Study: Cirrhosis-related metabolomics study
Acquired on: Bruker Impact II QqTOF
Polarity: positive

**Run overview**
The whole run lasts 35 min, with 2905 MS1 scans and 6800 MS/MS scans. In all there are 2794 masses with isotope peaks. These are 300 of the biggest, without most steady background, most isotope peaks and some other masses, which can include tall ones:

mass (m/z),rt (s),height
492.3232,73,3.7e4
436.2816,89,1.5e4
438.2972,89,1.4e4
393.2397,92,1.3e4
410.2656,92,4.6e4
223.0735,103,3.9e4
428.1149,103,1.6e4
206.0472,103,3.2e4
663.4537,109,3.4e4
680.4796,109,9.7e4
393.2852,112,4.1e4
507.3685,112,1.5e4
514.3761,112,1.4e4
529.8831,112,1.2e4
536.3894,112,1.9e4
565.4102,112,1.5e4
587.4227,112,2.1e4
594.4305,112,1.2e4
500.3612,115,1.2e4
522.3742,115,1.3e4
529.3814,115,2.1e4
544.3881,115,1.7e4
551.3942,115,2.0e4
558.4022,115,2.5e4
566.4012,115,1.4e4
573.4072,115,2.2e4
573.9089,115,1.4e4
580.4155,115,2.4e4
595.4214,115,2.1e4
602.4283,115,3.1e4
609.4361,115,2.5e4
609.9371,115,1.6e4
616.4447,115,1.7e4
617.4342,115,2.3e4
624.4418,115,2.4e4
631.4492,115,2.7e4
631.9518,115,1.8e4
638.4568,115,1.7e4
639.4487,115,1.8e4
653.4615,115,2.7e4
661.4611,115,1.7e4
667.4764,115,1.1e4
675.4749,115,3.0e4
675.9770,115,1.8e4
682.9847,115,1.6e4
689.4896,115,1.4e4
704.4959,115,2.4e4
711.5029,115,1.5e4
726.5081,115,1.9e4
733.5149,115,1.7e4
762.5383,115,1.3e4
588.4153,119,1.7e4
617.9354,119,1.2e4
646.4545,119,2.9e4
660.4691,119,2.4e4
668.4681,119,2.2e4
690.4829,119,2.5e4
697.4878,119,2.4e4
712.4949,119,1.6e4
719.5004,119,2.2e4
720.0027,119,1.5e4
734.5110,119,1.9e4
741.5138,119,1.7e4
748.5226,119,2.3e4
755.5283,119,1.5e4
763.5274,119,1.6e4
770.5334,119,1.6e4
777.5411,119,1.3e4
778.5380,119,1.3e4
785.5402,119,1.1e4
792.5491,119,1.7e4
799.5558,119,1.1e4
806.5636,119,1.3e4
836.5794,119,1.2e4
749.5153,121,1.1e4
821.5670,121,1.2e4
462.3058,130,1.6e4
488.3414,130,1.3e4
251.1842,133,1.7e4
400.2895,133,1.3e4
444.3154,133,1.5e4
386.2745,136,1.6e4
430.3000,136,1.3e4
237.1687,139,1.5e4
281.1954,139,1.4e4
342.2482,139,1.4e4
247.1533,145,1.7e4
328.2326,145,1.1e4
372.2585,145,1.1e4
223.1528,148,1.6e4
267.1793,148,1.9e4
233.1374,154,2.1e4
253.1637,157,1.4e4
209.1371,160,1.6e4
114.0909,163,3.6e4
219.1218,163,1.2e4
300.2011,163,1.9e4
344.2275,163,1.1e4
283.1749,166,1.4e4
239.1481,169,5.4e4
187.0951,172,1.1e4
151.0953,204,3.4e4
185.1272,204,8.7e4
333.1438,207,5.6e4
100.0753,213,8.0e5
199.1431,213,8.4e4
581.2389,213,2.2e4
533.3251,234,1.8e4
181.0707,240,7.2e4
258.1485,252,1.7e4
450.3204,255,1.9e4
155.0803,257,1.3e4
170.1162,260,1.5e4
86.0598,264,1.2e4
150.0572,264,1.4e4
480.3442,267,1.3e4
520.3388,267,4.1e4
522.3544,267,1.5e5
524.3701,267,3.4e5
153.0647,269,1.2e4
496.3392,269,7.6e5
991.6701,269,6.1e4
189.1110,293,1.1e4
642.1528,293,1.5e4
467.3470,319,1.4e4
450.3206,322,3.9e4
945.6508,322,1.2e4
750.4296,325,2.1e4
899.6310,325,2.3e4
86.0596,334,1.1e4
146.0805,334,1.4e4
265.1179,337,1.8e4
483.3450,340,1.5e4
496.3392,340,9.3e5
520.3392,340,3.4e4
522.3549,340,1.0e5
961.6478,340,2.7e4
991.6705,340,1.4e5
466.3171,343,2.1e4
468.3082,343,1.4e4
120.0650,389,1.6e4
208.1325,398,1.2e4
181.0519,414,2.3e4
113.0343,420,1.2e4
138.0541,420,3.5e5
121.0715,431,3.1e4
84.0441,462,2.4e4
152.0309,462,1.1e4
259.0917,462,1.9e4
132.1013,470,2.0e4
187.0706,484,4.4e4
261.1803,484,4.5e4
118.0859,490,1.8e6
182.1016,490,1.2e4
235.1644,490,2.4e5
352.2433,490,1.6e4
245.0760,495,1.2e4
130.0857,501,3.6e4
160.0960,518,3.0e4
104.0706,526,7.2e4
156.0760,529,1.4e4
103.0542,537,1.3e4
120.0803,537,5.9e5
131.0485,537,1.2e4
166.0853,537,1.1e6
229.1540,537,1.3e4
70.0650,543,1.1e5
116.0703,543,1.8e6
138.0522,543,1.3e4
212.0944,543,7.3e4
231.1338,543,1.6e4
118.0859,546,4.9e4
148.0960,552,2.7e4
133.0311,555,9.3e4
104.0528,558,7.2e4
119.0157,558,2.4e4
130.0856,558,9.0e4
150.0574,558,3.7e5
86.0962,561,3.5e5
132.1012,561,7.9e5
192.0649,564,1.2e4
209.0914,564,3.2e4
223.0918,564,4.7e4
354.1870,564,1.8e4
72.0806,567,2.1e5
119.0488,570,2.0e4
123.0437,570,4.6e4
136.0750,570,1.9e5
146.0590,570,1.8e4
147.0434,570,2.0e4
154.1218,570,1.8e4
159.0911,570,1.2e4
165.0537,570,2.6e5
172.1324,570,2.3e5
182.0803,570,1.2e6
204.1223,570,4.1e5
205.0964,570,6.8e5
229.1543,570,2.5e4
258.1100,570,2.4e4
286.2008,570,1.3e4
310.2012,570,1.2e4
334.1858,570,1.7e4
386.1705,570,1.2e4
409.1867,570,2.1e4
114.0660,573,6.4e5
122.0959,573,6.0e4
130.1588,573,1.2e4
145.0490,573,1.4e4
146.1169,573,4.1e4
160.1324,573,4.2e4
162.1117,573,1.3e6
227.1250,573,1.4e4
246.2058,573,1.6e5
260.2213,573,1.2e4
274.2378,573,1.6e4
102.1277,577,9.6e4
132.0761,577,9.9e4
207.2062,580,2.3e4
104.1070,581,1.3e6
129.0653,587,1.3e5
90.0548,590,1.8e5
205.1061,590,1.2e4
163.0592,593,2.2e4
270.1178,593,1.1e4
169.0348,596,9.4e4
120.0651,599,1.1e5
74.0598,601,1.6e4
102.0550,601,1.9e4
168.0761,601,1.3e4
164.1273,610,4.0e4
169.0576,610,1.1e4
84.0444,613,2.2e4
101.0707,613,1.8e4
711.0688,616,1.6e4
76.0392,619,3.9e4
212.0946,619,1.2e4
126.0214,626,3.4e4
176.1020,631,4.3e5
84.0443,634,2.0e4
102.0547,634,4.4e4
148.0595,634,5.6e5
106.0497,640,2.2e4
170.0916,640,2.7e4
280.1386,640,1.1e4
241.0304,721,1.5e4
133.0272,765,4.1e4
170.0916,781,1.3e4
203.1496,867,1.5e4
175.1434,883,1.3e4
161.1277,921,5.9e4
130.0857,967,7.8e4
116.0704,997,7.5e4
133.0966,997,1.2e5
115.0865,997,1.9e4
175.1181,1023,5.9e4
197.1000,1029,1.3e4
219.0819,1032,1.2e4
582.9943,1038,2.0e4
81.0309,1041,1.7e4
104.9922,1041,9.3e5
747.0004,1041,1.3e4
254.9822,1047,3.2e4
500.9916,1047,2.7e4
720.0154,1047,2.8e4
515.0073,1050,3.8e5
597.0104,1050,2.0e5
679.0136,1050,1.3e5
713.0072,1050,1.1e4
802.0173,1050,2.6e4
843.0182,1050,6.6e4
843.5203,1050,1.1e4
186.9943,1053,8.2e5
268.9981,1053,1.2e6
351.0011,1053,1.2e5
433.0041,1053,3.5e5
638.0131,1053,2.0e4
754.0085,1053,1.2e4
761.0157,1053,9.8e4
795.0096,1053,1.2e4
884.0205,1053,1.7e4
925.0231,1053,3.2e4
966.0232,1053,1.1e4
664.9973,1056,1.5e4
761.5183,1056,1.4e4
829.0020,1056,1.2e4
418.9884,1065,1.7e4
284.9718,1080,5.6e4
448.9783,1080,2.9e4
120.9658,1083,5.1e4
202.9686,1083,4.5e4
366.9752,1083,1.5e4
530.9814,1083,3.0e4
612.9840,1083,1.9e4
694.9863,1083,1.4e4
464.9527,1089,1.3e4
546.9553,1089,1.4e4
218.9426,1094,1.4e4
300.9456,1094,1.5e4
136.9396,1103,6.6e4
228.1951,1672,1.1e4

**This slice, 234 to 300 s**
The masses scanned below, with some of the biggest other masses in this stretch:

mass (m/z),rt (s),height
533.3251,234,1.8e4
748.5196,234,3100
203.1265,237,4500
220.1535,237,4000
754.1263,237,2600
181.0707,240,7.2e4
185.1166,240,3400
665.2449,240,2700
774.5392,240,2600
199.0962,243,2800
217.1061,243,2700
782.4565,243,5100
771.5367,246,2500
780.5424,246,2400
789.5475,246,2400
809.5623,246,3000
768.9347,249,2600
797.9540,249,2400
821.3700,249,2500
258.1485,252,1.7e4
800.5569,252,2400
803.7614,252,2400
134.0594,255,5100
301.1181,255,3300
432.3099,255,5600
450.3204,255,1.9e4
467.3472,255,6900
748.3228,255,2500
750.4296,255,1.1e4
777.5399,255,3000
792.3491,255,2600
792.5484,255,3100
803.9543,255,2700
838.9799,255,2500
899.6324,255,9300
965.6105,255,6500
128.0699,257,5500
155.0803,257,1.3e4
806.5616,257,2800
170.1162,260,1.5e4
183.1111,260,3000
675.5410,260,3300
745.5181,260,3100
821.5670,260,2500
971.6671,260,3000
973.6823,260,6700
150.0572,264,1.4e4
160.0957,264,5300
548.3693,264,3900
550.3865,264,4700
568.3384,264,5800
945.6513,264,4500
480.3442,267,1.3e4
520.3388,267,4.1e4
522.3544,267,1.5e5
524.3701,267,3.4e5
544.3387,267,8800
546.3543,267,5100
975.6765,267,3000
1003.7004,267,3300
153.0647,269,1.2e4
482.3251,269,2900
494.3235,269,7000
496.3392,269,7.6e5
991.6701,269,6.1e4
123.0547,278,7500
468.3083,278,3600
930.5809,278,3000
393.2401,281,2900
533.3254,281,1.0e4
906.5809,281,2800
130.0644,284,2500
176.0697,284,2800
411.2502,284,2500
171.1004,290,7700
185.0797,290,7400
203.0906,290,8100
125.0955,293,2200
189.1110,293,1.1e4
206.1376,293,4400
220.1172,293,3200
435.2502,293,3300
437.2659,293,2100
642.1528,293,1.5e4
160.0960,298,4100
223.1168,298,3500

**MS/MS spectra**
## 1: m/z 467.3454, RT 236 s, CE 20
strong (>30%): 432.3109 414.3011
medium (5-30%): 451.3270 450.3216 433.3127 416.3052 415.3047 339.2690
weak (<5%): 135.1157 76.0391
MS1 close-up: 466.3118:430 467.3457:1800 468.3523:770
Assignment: [M+NH4]+ of C26H43NO5: Glycoursodeoxycholic acid, CC(CCC(=O)NCC(=O)O)C1CCC2C3C(O)CC4CC(O)CCC4(C)C3CCC12C, or an isomer much like it. Likely class: Steroids and steroid derivatives.
Peak formulas, by exact mass: 76.0391 C2H6NO2+; 135.1157 C10H15+; 339.2690 C24H35O+; 414.3011 C26H40NO3+; 432.3109 C26H42NO4+; 450.3216 C26H44NO5+

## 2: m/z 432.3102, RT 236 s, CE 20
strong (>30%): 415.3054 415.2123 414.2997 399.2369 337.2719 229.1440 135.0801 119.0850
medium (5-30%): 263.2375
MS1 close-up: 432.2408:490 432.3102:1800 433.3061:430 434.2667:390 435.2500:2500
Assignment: Elutes with scan 1, which has this ion among its fragments, so it may be a piece formed before the scan. Without that clue: Ion formula C26H42NO4+; adduct and structure open.
Chance of each structure for C26H41NO4 [M+H]+: 14% CC(CCC(=O)NCC(=O)O)C1CCC2C3CC=C4CC(O)CCC4(C)C3CCC12C; 86% none of these
Peak formulas, by exact mass: 119.0850 C9H11+; 135.0801 C9H11O+; 229.1440 C12H21O4+; 263.2375 C18H31O+; 337.2719 C21H37O3+; 414.2997 C26H40NO3+

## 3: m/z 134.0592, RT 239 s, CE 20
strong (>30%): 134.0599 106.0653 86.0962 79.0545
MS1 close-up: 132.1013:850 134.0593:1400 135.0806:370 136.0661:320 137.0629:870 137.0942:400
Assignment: Ion formula C8H8NO+; adduct and structure open.
Chance of each structure: 10% 2-Amino-3-methylbenzoic acid, Cc1cccc(C(=O)O)c1N as [M+H-H2O]+; 5% 2,3-dihydroindol-7-one, O=C1C=CC=C2CCN=C12 as [M+H]+; 5% 2-Oxindole, O=C1Cc2ccccc2N1 as [M+H]+; 5% 2-hydroxycyclohepta-1,3,6-triene-1-carbonitrile, N#CC1=C(O)C=CCC=C1 as [M+H]+; 5% 1,5-dihydrocyclopenta[b]pyridin-4-one, O=c1cc[nH]c2c1CC=C2 as [M+H]+; 70% none of these
Peak formulas, by exact mass: 79.0545 C6H7+; 106.0653 C7H8N+; 134.0599 C8H8NO+ (precursor)

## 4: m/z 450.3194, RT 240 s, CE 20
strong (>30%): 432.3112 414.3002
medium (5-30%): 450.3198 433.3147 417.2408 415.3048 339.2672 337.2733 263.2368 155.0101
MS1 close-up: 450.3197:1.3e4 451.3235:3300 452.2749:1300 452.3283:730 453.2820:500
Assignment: Comes out with scan 1, and the two masses fit one molecule, C26H43NO5, as [M+NH4]+ there and [M+H]+ here. [M+H]+ of C26H43NO5: Glycoursodeoxycholic acid, CC(CCC(=O)NCC(=O)O)C1CCC2C3C(O)CC4CC(O)CCC4(C)C3CCC12C, or an isomer much like it. Likely class: Steroids and steroid derivatives.
Peak formulas, by exact mass: 263.2368 C18H31O+; 337.2733 C21H37O3+; 339.2672 C24H35O+; 414.3002 C26H40NO3+; 432.3112 C26H42NO4+; 450.3198 C26H44NO5+ (precursor)

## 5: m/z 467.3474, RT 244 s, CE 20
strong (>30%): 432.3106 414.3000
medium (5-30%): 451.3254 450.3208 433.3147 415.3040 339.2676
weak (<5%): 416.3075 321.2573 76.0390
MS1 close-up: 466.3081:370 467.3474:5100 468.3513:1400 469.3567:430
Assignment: Likely Glycoursodeoxycholic acid, CC(CCC(=O)NCC(=O)O)C1CCC2C3C(O)CC4CC(O)CCC4(C)C3CCC12C or a close isomer (C26H43NO5, [M+NH4]+). Likely class: Steroids and steroid derivatives. This ion alone may not settle the call.
Peak formulas, by exact mass: 339.2676 C24H35O+; 414.3000 C26H40NO3+; 432.3106 C26H42NO4+; 450.3208 C26H44NO5+

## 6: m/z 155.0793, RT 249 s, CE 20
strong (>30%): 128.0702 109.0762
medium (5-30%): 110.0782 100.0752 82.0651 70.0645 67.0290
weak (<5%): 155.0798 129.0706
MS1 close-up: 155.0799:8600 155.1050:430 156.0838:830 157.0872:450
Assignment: [M+H]+ of C7H10N2O2, probably 1-(cyanomethyl)pyrrolidine-2-carboxylic acid, N#CCN1CCCC1C(=O)O. Likely class: Carboxylic acids and derivatives.
Chance of each structure for C7H10N2O2 [M+H]+: 72% 1-(cyanomethyl)pyrrolidine-2-carboxylic acid, N#CCN1CCCC1C(=O)O; 28% none of these
Peak formulas, by exact mass: 67.0290 C3H3N2+; 70.0645 C4H8N+ pyrrolinium (proline/pyrrolidine immonium); 82.0651 C5H8N+; 100.0752 C5H10NO+; 109.0762 C6H9N2+; 128.0702 C6H10NO2+; 155.0798 C7H11N2O2+ (precursor)

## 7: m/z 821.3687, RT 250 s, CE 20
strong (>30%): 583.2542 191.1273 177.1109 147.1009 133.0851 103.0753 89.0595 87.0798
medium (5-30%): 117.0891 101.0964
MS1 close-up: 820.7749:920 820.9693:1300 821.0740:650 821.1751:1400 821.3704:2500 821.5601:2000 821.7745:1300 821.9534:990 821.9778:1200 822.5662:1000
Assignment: Tentative composition C46H53N4O10+. This ion alone may not settle the call. The spectrum may be mixed.
Peak formulas, by exact mass: 87.0798 C5H11O+; 101.0964 C6H13O+; 103.0753 C5H11O2+; 147.1009 C7H15O3+

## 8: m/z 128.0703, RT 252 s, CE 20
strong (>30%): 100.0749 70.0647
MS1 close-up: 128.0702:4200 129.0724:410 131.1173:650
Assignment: Appears at about the same time as scan 6, whose fragments include this mass, so it may be a piece formed before the scan. Going by this scan only: Ion formula C6H10NO2+; adduct and structure open.
Peak formulas, by exact mass: 70.0647 C4H8N+; 100.0749 C5H10NO+

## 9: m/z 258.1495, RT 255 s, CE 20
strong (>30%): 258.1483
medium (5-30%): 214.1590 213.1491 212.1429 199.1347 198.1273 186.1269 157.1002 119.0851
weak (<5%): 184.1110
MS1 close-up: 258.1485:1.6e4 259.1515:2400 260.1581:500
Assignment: Ion formula C16H20NO2+; adduct and structure open.
Peak formulas, by exact mass: 119.0851 C9H11+; 157.1002 C12H13+; 184.1110 C13H14N+; 186.1269 C13H16N+; 198.1273 C14H16N+; 212.1429 C15H18N+; 214.1590 C15H20N+; 258.1483 C16H20NO2+ (precursor)

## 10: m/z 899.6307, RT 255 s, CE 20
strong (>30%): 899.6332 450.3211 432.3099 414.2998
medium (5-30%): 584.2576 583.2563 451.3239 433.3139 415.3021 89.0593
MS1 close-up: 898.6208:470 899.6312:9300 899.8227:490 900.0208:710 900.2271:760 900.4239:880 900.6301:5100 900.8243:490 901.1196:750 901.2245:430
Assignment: This mass peaks at the same time as that of scan 1, and together they fit one molecule, C26H43NO5, as [M+NH4]+ there and [2M+H]+ here. That would make the ion C52H87N2O10+.
Peak formulas, by exact mass: 414.2998 C26H40NO3+; 432.3099 C26H42NO4+; 450.3211 C26H44NO5+; 899.6332 C52H87N2O10+ (precursor)

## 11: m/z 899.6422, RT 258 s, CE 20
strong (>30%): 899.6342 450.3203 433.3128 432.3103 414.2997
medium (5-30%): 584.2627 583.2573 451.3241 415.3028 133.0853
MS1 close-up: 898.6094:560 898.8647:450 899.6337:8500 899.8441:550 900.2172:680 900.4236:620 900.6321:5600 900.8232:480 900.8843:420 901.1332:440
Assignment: This mass peaks at the same time as that of scan 1, and together they fit one molecule, C26H43NO5, as [M+NH4]+ there and [2M+H]+ here. That would make the ion C52H87N2O10+.
Peak formulas, by exact mass: 414.2997 C26H40NO3+; 432.3103 C26H42NO4+; 450.3203 C26H44NO5+; 899.6342 C52H87N2O10+ (precursor)

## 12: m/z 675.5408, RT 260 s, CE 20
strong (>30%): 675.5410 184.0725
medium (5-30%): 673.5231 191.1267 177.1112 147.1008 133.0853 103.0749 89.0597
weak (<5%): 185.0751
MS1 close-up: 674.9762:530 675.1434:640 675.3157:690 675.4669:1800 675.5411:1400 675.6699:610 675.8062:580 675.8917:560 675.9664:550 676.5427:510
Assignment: Probably SM 32:1;O2, C37H75N2O6P, as [M+H]+. The spectrum may be mixed.
Peak formulas, by exact mass: 103.0749 C5H11O2+; 147.1008 C7H15O3+; 184.0725 C5H15NO4P+; 675.5410 C37H76N2O6P+ (precursor)

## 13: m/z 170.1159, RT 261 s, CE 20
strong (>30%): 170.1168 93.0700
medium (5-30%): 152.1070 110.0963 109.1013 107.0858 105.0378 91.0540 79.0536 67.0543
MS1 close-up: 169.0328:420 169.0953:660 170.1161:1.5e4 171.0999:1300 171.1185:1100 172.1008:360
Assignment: Tentatively 2-(8-azabicyclo[3.2.1]octan-3-yl)acetic acid, O=C(O)CC1CC2CCC(C1)N2 (C9H15NO2, [M+H]+).
Chance of each structure for C9H15NO2 [M+H]+: 58% 2-(8-azabicyclo[3.2.1]octan-3-yl)acetic acid, O=C(O)CC1CC2CCC(C1)N2; 42% none of these
Peak formulas, by exact mass: 67.0543 C5H7+; 79.0536 C6H7+; 91.0540 C7H7+; 93.0700 C7H9+; 107.0858 C8H11+; 109.1013 C8H13+; 110.0963 C7H12N+; 152.1070 C9H14NO+; 170.1168 C9H16NO2+ (precursor)

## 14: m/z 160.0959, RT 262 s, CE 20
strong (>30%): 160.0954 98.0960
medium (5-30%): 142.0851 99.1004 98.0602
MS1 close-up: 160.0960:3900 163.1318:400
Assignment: Ion C7H14NO3+, likely [M+H]+ of C7H13NO3; structure open.
Peak formulas, by exact mass: 98.0602 C5H8NO+; 98.0960 C6H12N+; 142.0851 C7H12NO2+; 160.0954 C7H14NO3+ (precursor)

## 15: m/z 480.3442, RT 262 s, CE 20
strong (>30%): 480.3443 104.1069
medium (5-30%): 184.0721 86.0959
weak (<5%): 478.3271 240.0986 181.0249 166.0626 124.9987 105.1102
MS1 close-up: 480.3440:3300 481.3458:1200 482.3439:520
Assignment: Ion C24H51NO6P+, likely [M+H]+ of C24H50NO6P; structure open. Likely class: Glycerophospholipids.
Peak formulas, by exact mass: 86.0959 C5H12N+; 104.1069 C5H14NO+; 124.9987 C2H6O4P+; 181.0249 C5H10O5P+; 184.0721 C5H15NO4P+; 480.3443 C24H51NO6P+ (precursor)

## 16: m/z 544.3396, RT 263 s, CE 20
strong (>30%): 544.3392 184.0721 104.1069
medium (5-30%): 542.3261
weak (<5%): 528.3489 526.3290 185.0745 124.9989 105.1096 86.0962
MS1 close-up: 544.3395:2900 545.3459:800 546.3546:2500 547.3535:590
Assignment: [M+H]+ of LPC 20:4, C28H50NO7P.
Peak formulas, by exact mass: 104.1069 C5H14NO+; 184.0721 C5H15NO4P+; 526.3290 C28H49NO6P+; 544.3392 C28H51NO7P+ (precursor)

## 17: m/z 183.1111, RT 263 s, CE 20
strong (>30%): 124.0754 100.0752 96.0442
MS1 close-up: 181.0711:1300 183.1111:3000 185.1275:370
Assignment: Ion C9H15N2O2+, likely [M+H]+ of C9H14N2O2; structure open.
Chance of each structure for C9H14N2O2 [M+H]+: 14% CC(=O)NCCCN1CC=CC1=O (in silico); 86% none of these
Peak formulas, by exact mass: 96.0442 C5H6NO+; 100.0752 C5H10NO+; 124.0754 C7H10NO+

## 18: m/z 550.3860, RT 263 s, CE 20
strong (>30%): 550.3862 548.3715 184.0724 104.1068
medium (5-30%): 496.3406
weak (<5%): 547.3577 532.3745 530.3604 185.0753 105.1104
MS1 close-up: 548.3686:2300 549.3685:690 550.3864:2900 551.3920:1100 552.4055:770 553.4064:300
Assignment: A weak lead: LPC 20:1, C28H56NO7P, [M+H]+. This spectrum alone may not be enough to confirm it.
Peak formulas, by exact mass: 104.1068 C5H14NO+; 184.0724 C5H15NO4P+; 496.3406 C24H51NO7P+; 532.3745 C28H55NO6P+; 550.3862 C28H57NO7P+ (precursor)

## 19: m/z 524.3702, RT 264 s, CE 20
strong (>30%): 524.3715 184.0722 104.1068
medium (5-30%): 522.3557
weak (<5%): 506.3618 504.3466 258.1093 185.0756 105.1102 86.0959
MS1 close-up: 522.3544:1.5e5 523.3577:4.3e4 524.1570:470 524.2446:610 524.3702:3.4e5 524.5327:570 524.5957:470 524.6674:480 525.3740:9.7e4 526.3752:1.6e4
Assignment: Ion formula C26H55NO7P+; adduct and structure open. Likely class: Glycerophospholipids.
Peak formulas, by exact mass: 104.1068 C5H14NO+; 184.0722 C5H15NO4P+; 524.3715 C26H55NO7P+ (precursor)

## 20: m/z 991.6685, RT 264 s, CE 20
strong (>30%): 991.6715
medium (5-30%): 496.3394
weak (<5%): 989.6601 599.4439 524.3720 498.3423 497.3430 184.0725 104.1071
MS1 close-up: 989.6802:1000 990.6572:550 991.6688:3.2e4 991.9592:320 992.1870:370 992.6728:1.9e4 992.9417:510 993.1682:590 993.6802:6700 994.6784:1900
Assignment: Tentative composition C48H101N2O14P2+.
Peak formulas, by exact mass: 104.1071 C5H14NO+; 184.0725 C5H15NO4P+; 991.6715 C48H101N2O14P2+ (precursor)

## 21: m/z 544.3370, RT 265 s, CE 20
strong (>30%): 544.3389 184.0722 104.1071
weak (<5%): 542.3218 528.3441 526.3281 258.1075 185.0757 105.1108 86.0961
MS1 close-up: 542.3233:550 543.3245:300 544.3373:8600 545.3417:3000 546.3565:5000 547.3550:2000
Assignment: Ion formula C26H52NNaO7P+; adduct and structure open. Likely class: Glycerophospholipids. This ion alone may not settle the call.
Peak formulas, by exact mass: 104.1071 C5H14NO+; 526.3281 C26H50NNaO6P+; 544.3389 C26H52NNaO7P+ (precursor)

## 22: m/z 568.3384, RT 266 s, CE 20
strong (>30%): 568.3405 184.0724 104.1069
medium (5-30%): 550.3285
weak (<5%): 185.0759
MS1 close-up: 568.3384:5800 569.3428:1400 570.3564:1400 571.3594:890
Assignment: Comes out with scan 19, and the two masses fit one molecule, C26H54NO7P, as [M+H]+ there and [M+2Na-H]+ here. Going by this scan only: Ion C30H51NO7P+, likely [M+H]+ of C30H50NO7P; structure open. Likely class: Glycerophospholipids.
Peak formulas, by exact mass: 104.1069 C5H14NO+; 184.0724 C5H15NO4P+; 550.3285 C30H49NO6P+; 568.3405 C30H51NO7P+ (precursor)

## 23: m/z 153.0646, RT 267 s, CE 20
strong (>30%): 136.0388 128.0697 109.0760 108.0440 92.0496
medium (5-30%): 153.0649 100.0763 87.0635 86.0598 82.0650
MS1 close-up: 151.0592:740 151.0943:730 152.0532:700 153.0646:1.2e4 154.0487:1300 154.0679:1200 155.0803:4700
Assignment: Ion C7H9N2O2+, likely [M+H]+ of C7H8N2O2; structure open. Likely class: Pyridines and derivatives.
Chance of each structure for C7H8N2O2 [M+H]+: 42% N1-Methyl-4-pyridone-3-carboxamide, Cn1ccc(=O)c(C(N)=O)c1; 6% 3,5-diaminobenzoic acid, Nc1cc(N)cc(C(=O)O)c1; 52% none of these
Peak formulas, by exact mass: 82.0650 C5H8N+; 86.0598 C4H8NO+; 92.0496 C6H6N+; 108.0440 C6H6NO+; 109.0760 C6H9N2+; 136.0388 C7H6NO2+; 153.0649 C7H9N2O2+ (precursor)

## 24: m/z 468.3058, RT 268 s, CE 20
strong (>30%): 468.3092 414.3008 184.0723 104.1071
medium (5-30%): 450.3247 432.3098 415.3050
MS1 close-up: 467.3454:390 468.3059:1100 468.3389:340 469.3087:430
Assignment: Ion formula C22H47NO7P+; adduct and structure open. Likely class: Glycerophospholipids.
Peak formulas, by exact mass: 104.1071 C5H14NO+; 184.0723 C5H15NO4P+; 414.3008 C19H45NO6P+; 468.3092 C22H47NO7P+ (precursor)

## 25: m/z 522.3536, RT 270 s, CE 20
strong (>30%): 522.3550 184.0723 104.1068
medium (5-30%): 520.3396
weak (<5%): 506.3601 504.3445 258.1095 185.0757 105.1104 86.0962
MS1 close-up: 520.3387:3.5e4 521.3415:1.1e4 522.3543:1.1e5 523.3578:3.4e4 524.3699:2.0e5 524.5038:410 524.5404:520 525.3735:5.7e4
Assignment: Ion formula C26H53NO7P+; adduct and structure open. Likely class: Glycerophospholipids.
Peak formulas, by exact mass: 104.1068 C5H14NO+; 184.0723 C5H15NO4P+; 522.3550 C26H53NO7P+ (precursor)

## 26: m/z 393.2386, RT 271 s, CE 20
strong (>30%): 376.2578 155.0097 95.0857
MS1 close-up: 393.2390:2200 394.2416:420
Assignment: Tentatively CPA(16:0/0:0), CCCCCCCCCCCCCCCC(=O)OCC1COP(=O)(O)O1 or a related isomer (C19H37O6P, [M+H]+).
Peak formulas, by exact mass: 95.0857 C7H11+; 155.0097 C3H8O5P+

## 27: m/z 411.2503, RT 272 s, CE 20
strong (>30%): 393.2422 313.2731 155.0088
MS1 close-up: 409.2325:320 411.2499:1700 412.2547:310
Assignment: Probably LPA 16:0, C19H39O7P, as [M+H]+.
Peak formulas, by exact mass: 155.0088 C3H8O5P+; 313.2731 C19H37O3+; 393.2422 C19H38O6P+

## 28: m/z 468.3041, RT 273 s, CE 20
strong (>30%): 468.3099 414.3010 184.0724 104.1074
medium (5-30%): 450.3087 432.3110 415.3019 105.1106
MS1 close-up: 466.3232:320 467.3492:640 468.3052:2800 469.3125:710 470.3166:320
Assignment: Ion formula C22H47NO7P+; adduct and structure open. Likely class: Glycerophospholipids.
Peak formulas, by exact mass: 104.1074 C5H14NO+; 184.0724 C5H15NO4P+; 414.3010 C19H45NO6P+; 468.3099 C22H47NO7P+ (precursor)

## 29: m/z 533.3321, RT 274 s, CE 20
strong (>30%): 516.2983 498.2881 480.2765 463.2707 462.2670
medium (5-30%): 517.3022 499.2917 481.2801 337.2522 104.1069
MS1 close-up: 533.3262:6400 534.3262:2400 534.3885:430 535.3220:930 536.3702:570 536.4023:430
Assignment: Likely Taurocholic acid, CC(CCC(=O)NCCS(=O)(=O)O)C1CCC2C3C(O)CC4CC(O)CCC4(C)C3CC(O)C12C or a close isomer (C26H45NO7S, [M+NH4]+). Likely class: Steroids and steroid derivatives.
Chance of each structure for C26H45NO7S [M+NH4]+: 18% Taurocholic acid, CC(CCC(=O)NCCS(=O)(=O)O)C1CCC2C3C(O)CC4CC(O)CCC4(C)C3CC(O)C12C; 9% CC(CCC(=O)NCCS(=O)(=O)O)C1CCC2C3C(O)CC4CC(O)CCC4(C)C3(O)CCC12C; 5% CC(CCC(=O)NCCS(=O)(=O)O)C1CCC2C3CC(O)C4CC(O)CCC4(C)C3CC(O)C12C; 68% none of these
Peak formulas, by exact mass: 104.1069 C5H14NO+; 462.2670 C26H40NO4S+; 480.2765 C26H42NO5S+; 498.2881 C26H44NO6S+; 516.2983 C26H46NO7S+

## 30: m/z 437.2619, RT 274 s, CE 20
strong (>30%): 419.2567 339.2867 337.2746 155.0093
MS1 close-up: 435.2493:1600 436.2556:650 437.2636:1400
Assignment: Ion C21H42O7P+, likely [M+H]+ of C21H41O7P; structure open. Likely class: Glycerophospholipids.
Peak formulas, by exact mass: 155.0093 C3H8O5P+; 337.2746 C21H37O3+; 339.2867 C21H39O3+; 419.2567 C21H40O6P+

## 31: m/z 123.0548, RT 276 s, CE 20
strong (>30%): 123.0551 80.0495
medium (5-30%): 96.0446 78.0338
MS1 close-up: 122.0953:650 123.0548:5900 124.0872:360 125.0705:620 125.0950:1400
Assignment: [M+H]+ of C6H6N2O, probably Nicotinamide, NC(=O)c1cccnc1. Likely class: Pyridines and derivatives.
Chance of each structure for C6H6N2O [M+H]+: 90% Nicotinamide, NC(=O)c1cccnc1; 10% none of these
Peak formulas, by exact mass: 78.0338 C5H4N+; 80.0495 C5H6N+; 96.0446 C5H6NO+; 123.0551 C6H7N2O+ (precursor)

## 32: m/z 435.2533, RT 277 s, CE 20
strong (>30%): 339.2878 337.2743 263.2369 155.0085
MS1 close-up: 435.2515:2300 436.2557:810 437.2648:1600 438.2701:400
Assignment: Probably LPA 18:2, C21H39O7P, as [M+H]+.
Peak formulas, by exact mass: 155.0085 C3H8O5P+; 263.2369 C18H31O+; 337.2743 C21H37O3+; 339.2878 C21H39O3+

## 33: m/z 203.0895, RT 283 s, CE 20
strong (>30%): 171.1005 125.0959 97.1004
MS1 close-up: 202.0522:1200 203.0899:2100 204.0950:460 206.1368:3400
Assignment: Tentative composition C9H15O5+. This ion alone may not settle the call.
Peak formulas, by exact mass: 97.1004 C7H13+; 125.0959 C8H13O+

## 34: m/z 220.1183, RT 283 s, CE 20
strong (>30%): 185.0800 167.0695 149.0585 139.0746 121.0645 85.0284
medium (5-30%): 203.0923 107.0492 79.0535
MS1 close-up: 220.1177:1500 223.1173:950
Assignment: Ion C9H18NO5+, likely [M+NH4]+ of C9H14O5; structure open.
Peak formulas, by exact mass: 79.0535 C6H7+; 85.0284 C4H5O2+; 107.0492 C7H7O+; 121.0645 C8H9O+; 139.0746 C8H11O2+; 149.0585 C9H9O2+; 167.0695 C9H11O3+; 185.0800 C9H13O4+; 203.0923 C9H15O5+

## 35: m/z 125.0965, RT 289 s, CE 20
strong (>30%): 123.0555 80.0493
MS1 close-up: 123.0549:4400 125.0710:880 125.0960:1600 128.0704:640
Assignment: Appears at about the same time as scan 33, whose fragments include this mass, so it may be a piece broken off in the ion source. Going by this scan only: Tentative composition C8H13O+. Possibly formed in the source. Some main peaks are unassigned, so the spectrum may be mixed.

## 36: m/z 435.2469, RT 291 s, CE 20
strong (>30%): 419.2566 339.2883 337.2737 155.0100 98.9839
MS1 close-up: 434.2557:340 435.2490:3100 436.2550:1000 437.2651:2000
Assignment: Probably LPA 18:2, C21H39O7P, as [M+H]+.
Peak formulas, by exact mass: 98.9839 H4O4P+; 155.0100 C3H8O5P+; 337.2737 C21H37O3+; 339.2883 C21H39O3+

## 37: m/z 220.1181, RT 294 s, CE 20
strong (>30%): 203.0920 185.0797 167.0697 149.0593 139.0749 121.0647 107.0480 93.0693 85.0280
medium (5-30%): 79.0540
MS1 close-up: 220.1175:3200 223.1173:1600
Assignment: Ion C9H18NO5+, likely [M+NH4]+ of C9H14O5; structure open.
Peak formulas, by exact mass: 79.0540 C6H7+; 85.0280 C4H5O2+; 93.0693 C7H9+; 107.0480 C7H7O+; 121.0647 C8H9O+; 139.0749 C8H11O2+; 149.0593 C9H9O2+; 167.0697 C9H11O3+; 185.0797 C9H13O4+; 203.0920 C9H15O5+

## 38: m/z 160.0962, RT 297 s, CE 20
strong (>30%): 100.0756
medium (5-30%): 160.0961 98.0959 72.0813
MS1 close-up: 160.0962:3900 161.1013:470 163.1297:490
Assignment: Ion C7H14NO3+, likely [M+H]+ of C7H13NO3; structure open.
Chance of each structure for C7H13NO3 [M+H]+: 13% C2:0 N-Acyl 5-aminovaleric acid, CC(=O)NCCCCC(=O)O; 87% none of these
Peak formulas, by exact mass: 72.0813 C4H10N+; 98.0959 C6H12N+; 100.0756 C5H10NO+; 160.0961 C7H14NO3+ (precursor)

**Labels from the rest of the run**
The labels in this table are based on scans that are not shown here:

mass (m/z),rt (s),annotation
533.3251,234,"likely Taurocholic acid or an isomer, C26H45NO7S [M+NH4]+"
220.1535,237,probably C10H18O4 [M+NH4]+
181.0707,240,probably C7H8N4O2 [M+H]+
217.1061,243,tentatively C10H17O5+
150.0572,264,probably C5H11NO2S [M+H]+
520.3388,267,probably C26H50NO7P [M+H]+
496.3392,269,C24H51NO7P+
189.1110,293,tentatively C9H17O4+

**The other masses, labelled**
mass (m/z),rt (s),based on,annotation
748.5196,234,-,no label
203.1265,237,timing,probably [M+H]+ of the molecule that gives 220.1535 (C10H18O4)
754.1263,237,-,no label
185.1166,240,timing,probably [M+H-H2O]+ of the molecule that gives 220.1535 (C10H18O4)
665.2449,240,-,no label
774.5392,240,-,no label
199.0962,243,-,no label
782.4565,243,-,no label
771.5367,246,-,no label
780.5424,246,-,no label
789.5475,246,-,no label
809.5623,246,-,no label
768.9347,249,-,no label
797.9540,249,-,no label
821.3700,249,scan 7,tentatively C46H53N4O10+ (the spectrum may be mixed)
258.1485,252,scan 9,C16H20NO2+
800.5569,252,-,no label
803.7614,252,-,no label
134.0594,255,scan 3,C8H8NO+
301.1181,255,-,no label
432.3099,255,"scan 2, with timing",probably [M+H-H2O]+ of the molecule that gives 450.3204 (Glycoursodeoxycholic acid or an isomer)
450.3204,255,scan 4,"Glycoursodeoxycholic acid or an isomer, C26H43NO5 [M+H]+"
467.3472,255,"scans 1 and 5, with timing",probably [M+NH4]+ of the molecule that gives 450.3204 (Glycoursodeoxycholic acid or an isomer)
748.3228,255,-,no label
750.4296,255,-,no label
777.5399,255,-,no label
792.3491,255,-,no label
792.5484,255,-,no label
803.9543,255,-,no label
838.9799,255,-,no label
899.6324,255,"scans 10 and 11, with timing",probably [2M+H]+ of the molecule that gives 450.3204 (Glycoursodeoxycholic acid or an isomer)
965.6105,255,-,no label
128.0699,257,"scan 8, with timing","C6H10NO2+, probably an in-source fragment of the molecule that gives 155.0803 (likely 1-(cyanomethyl)pyrrolidine-2-carboxylic acid)"
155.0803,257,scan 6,"likely 1-(cyanomethyl)pyrrolidine-2-carboxylic acid, C7H10N2O2 [M+H]+"
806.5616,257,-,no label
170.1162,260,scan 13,"tentatively 2-(8-azabicyclo[3.2.1]octan-3-yl)acetic acid, C9H15NO2 [M+H]+"
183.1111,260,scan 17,probably C9H14N2O2 [M+H]+
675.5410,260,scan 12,"likely SM 32:1;O2, C37H75N2O6P [M+H]+ (the spectrum may be mixed)"
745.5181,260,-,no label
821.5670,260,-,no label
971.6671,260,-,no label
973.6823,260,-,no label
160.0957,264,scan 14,probably C7H13NO3 [M+H]+
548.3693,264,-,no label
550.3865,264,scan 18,"tentatively LPC 20:1, C28H56NO7P [M+H]+"
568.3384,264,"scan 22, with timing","probably C30H50NO7P [M+H]+, though it may just be [M+2Na-H]+ of the molecule that gives 524.3701 (C26H54NO7P)"
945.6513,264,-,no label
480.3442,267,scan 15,probably C24H50NO6P [M+H]+
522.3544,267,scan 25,C26H53NO7P+
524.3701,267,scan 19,"C26H55NO7P+, which with 546.3543 fits [M+H]+ of C26H54NO7P"
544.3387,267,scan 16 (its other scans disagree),"LPC 20:4, C28H50NO7P [M+H]+"
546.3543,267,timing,probably [M+Na]+ of the molecule that gives 524.3701 (C26H54NO7P)
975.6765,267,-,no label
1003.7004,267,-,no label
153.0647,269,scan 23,probably C7H8N2O2 [M+H]+
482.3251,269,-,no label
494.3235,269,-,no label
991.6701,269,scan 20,tentatively C48H101N2O14P2+
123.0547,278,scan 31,"likely Nicotinamide, C6H6N2O [M+H]+"
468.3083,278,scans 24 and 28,C22H47NO7P+
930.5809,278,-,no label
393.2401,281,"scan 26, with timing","tentatively CPA(16:0/0:0) or an isomer, C19H37O6P [M+H]+, though it may just be an in-source fragment of the molecule that gives 411.2502 (likely LPA 16:0)"
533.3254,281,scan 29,"likely Taurocholic acid or an isomer, C26H45NO7S [M+NH4]+"
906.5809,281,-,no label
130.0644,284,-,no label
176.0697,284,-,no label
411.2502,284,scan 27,"likely LPA 16:0, C19H39O7P [M+H]+"
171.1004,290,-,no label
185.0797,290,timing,probably [M+H-H2O]+ of the molecule that gives 220.1172 (C9H14O5)
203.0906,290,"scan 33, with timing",probably [M+H]+ of the molecule that gives 220.1172 (C9H14O5)
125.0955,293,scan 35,tentatively C8H13O+ (the spectrum may be mixed)
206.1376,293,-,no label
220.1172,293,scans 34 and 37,probably C9H14O5 [M+NH4]+
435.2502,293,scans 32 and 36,"likely LPA 18:2, C21H39O7P [M+H]+"
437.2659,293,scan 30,probably C21H41O7P [M+H]+
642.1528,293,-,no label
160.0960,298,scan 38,probably C7H13NO3 [M+H]+
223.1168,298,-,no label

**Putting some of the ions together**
- At 237 s, 3 masses probably come from one molecule, C10H18O4: 220.1535 [M+NH4]+, 203.1265 [M+H]+ and 185.1166 [M+H-H2O]+.
- At 255 s, 4 masses probably come from one molecule, Glycoursodeoxycholic acid or an isomer (C26H43NO5): 450.3204 [M+H]+, 467.3472 [M+NH4]+, 432.3099 [M+H-H2O]+ and 899.6324 [2M+H]+.
- At 257 s, 2 masses probably come from one molecule, likely 1-(cyanomethyl)pyrrolidine-2-carboxylic acid (C7H10N2O2): 155.0803 [M+H]+ and 128.0699 fragment.
- At 267 s, 2 masses probably come from one molecule, C26H54NO7P: 524.3701 [M+H]+ and 546.3543 [M+Na]+.
- At 293 s, 3 masses probably come from one molecule, C9H14O5: 220.1172 [M+NH4]+, 203.0906 [M+H]+ and 185.0797 [M+H-H2O]+.